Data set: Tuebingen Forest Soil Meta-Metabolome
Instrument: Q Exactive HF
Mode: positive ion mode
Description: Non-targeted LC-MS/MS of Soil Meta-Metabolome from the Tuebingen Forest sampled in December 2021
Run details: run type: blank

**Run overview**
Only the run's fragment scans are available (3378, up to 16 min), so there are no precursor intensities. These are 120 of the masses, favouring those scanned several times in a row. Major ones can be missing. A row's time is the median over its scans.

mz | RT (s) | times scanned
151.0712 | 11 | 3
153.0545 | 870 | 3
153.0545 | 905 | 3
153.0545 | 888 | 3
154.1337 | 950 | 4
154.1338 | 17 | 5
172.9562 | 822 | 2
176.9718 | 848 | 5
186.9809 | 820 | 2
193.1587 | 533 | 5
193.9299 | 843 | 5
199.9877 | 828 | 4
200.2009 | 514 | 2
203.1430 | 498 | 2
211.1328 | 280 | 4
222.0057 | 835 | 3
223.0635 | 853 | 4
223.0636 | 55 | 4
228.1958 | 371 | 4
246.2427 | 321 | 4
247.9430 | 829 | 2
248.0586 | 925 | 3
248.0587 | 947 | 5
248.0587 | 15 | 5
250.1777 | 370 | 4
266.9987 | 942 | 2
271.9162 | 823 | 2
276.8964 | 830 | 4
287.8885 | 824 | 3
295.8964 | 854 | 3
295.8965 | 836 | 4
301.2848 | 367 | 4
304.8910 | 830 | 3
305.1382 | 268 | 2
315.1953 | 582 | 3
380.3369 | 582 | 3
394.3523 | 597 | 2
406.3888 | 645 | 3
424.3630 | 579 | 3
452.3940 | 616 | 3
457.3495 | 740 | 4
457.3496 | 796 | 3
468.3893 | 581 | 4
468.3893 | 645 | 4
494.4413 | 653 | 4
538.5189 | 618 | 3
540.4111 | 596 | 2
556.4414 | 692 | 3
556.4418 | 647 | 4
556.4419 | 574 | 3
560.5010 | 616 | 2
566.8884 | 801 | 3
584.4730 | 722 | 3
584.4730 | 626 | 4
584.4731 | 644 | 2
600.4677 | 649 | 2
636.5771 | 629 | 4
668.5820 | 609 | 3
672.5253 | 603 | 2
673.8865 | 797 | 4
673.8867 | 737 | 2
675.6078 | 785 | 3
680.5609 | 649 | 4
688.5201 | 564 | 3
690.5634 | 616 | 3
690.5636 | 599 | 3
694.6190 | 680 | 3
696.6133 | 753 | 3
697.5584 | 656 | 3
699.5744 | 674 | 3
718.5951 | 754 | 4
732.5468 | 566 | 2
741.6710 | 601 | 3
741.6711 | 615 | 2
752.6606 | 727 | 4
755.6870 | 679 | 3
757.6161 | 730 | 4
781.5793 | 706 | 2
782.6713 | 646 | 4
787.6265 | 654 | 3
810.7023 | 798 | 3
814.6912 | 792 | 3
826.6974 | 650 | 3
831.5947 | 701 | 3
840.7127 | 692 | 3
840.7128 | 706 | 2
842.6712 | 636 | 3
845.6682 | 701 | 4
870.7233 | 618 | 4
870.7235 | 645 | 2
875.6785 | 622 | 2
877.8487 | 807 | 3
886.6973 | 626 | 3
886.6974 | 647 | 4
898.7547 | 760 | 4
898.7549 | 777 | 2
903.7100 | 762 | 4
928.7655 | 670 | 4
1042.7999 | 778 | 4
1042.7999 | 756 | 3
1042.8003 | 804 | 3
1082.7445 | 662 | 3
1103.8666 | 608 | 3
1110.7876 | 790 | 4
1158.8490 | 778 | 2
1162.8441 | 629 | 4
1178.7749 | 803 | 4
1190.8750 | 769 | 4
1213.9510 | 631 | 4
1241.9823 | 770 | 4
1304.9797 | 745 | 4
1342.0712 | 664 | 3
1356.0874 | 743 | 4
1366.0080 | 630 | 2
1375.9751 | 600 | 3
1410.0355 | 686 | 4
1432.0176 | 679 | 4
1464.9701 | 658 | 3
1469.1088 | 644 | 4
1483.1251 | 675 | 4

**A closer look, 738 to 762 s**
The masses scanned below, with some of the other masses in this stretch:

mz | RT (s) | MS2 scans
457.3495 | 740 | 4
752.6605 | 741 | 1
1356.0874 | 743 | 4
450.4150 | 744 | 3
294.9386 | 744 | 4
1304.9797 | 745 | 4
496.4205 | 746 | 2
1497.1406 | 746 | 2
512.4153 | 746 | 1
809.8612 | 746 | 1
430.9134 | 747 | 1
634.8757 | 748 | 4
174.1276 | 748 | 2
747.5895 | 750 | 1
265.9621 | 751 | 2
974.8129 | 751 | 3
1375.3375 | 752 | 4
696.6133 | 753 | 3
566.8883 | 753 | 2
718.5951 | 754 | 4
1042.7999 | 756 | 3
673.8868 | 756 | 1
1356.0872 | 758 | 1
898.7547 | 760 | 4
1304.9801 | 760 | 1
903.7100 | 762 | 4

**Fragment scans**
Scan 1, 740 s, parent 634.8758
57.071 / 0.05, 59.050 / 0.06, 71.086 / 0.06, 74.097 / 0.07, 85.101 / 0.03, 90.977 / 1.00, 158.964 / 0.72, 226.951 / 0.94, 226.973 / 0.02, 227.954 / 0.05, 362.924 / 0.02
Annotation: Likely salt cluster ion.

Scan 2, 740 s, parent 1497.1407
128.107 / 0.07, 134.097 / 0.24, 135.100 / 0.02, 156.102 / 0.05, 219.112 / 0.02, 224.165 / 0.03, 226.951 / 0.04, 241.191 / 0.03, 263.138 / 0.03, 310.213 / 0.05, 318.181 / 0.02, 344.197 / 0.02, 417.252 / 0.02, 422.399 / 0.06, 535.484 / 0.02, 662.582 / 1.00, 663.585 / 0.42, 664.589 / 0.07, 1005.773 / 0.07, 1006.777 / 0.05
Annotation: Small ions: 134.097 C9H12N+, 128.107 C7H14NO+.

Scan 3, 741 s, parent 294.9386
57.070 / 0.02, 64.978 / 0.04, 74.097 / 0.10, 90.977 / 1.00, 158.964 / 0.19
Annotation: Likely salt cluster ion.

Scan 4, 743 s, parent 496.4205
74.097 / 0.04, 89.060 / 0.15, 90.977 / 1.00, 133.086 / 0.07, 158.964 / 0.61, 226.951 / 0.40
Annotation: Tentative composition C26H58NO7+. Much of the strong signal is not assigned to this ion.

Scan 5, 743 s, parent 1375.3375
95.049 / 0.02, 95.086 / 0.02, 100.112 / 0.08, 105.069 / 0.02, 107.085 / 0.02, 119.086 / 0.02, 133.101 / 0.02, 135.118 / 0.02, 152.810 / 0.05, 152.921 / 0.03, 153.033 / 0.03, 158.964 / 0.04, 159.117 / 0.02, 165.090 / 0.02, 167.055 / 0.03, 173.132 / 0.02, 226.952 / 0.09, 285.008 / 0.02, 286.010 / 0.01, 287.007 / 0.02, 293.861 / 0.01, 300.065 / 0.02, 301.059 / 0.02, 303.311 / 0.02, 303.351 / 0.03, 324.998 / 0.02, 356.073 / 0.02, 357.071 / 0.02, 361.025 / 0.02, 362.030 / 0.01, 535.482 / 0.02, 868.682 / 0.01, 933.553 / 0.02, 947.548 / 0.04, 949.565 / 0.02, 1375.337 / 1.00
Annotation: Small ions: 119.086 C9H11+, 107.085 C8H11+, 100.112 C6H14N+, 95.086 C7H11+, 95.049 C6H7O+.

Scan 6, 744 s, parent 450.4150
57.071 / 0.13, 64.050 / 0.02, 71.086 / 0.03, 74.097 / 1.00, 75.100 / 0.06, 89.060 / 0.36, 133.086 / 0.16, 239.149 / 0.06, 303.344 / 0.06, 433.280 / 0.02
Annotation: Tentative composition C25H56NO5+.
Peak assignments: 57.071: C4H9+

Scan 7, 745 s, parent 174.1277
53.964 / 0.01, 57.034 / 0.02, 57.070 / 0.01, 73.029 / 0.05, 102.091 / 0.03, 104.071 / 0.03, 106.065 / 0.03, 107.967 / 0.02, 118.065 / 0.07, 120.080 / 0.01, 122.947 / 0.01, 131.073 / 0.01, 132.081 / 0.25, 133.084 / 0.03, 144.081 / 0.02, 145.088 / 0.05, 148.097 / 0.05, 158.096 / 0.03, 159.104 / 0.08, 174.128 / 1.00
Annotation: [M+H]+ of C12H15N, probably 2,2,4-Trimethyl-1,2-dihydroquinoline, CC1=CC(C)(C)Nc2ccccc21. Class: Quinolines and derivatives.
Peak assignments: 57.070: C4H9+ | 106.065: C7H8N+ (C5H8 lost) | 118.065: C8H8N+ (C4H8 lost) | 120.080: C8H10N+ (C4H6 lost) | 132.081: C9H10N+ (C3H6 lost) | 144.081: C10H10N+ (C2H6 lost) | 145.088: C10H11N+• | 158.096: C11H12N+ (CH4 lost) | 159.104: C11H13N+• | 174.128: C12H16N+ (precursor)
Ranked candidates for C12H15N [M+H]+: 2,2,4-Trimethyl-1,2-dihydroquinoline, CC1=CC(C)(C)Nc2ccccc21 (0.73) | not listed (0.27)

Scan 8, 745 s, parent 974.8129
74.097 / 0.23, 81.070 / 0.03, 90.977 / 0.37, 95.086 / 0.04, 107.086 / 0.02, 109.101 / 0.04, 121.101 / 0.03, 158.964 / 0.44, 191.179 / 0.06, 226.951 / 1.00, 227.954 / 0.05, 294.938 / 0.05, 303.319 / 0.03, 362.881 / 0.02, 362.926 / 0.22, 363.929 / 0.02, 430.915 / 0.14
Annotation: Likely salt cluster ion. This scan alone may not settle the call.

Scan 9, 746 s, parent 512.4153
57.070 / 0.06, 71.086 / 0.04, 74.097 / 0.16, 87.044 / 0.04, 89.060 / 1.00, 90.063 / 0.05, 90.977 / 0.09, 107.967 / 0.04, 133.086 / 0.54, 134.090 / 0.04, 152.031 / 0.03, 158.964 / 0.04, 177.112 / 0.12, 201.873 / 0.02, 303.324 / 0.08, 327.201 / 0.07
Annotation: [M+NH4]+ of C26H54O8; a weak lead is Dodecylheptaglycol, CCCCCCCCCCCCOCCOCCOCCOCCOCCOCCOCCO or something close to it. Class: Organooxygen compounds.
Peak assignments: 57.070: C4H9+ | 87.044: C4H7O2+ | 89.060: C4H9O2+ | 133.086: C6H13O3+

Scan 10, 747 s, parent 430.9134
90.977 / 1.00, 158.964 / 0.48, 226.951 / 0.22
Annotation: Likely salt cluster ion.

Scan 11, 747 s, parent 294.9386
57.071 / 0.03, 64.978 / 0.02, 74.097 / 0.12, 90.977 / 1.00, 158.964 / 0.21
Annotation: Likely salt cluster ion.

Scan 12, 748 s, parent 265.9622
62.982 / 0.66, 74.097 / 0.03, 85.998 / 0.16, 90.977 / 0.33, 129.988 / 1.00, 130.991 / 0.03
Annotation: Likely inorganic or metal-containing ion.

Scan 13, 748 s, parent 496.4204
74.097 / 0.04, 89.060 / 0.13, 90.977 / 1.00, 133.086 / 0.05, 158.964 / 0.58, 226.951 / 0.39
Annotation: Tentative composition C26H58NO7+. Much of the strong signal is not assigned to this ion.

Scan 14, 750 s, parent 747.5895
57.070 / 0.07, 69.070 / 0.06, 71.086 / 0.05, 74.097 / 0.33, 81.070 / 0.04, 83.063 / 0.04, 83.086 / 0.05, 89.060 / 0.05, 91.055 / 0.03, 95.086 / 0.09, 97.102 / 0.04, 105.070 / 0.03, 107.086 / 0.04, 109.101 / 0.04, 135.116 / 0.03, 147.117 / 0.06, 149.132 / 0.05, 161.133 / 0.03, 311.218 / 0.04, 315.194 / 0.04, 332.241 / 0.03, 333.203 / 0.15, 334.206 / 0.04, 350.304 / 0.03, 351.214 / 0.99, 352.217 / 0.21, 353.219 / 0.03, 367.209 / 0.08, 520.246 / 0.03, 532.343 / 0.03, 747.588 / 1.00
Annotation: Tentative composition C44H84KO6+. Another ion of the same compound would help confirm this.

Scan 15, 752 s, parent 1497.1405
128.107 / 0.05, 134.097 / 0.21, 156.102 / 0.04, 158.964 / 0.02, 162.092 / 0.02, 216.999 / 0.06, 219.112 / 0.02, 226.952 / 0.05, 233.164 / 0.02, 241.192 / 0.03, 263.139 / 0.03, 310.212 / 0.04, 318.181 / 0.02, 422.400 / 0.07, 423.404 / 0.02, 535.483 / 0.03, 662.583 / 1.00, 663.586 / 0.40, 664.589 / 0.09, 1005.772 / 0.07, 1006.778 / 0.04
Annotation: Small ions: 134.097 C9H12N+, 128.107 C7H14NO+.

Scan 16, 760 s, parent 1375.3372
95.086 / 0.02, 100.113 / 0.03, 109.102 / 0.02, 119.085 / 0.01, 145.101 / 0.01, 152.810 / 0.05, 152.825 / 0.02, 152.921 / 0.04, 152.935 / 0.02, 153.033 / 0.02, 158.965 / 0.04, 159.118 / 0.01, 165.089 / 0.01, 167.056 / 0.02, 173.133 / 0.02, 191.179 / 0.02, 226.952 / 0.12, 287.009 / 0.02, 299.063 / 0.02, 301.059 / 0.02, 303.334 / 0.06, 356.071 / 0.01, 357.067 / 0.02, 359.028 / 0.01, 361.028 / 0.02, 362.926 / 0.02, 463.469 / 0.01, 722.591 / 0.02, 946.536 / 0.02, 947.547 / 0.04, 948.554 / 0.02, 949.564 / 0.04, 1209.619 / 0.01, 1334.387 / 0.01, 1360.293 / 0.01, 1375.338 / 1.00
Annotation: Small ions: 173.133 C13H17+, 145.101 C11H13+, 119.085 C9H11+, 109.102 C8H13+, 100.113 C6H14N+, 95.086 C7H11+.

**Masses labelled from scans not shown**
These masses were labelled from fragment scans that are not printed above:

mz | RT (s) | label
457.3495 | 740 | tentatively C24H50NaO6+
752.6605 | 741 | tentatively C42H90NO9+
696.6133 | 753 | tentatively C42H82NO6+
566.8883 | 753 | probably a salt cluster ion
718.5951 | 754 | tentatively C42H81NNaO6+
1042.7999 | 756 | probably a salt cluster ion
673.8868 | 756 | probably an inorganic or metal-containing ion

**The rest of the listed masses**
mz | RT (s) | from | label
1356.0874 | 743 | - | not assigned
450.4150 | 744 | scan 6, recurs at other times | tentatively C25H56NO5+ (perhaps background, or a peak's tail)
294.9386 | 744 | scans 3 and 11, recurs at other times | probably a salt cluster ion (perhaps background, or a peak's tail)
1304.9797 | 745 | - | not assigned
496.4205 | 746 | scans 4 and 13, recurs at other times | tentatively C26H58NO7+ (the spectrum may be mixed) (perhaps background, or a peak's tail)
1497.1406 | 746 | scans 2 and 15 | not assigned
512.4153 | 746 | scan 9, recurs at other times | tentatively Dodecylheptaglycol or an isomer, C26H54O8 [M+NH4]+, usually a lab contaminant (perhaps background, or a peak's tail)
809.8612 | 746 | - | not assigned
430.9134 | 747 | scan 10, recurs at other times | probably a salt cluster ion (perhaps background, or a peak's tail)
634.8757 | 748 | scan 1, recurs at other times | probably a salt cluster ion (perhaps background, or a peak's tail)
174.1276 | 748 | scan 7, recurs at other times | likely 2,2,4-Trimethyl-1,2-dihydroquinoline, C12H15N [M+H]+, usually a lab contaminant (perhaps background, or a peak's tail)
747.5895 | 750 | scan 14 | tentatively C44H84KO6+
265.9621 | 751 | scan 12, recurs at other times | probably an inorganic or metal-containing ion (perhaps background, or a peak's tail)
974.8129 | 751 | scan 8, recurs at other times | probably a salt cluster ion (perhaps background, or a peak's tail)
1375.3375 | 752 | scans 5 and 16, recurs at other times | not assigned (perhaps background, or a peak's tail)
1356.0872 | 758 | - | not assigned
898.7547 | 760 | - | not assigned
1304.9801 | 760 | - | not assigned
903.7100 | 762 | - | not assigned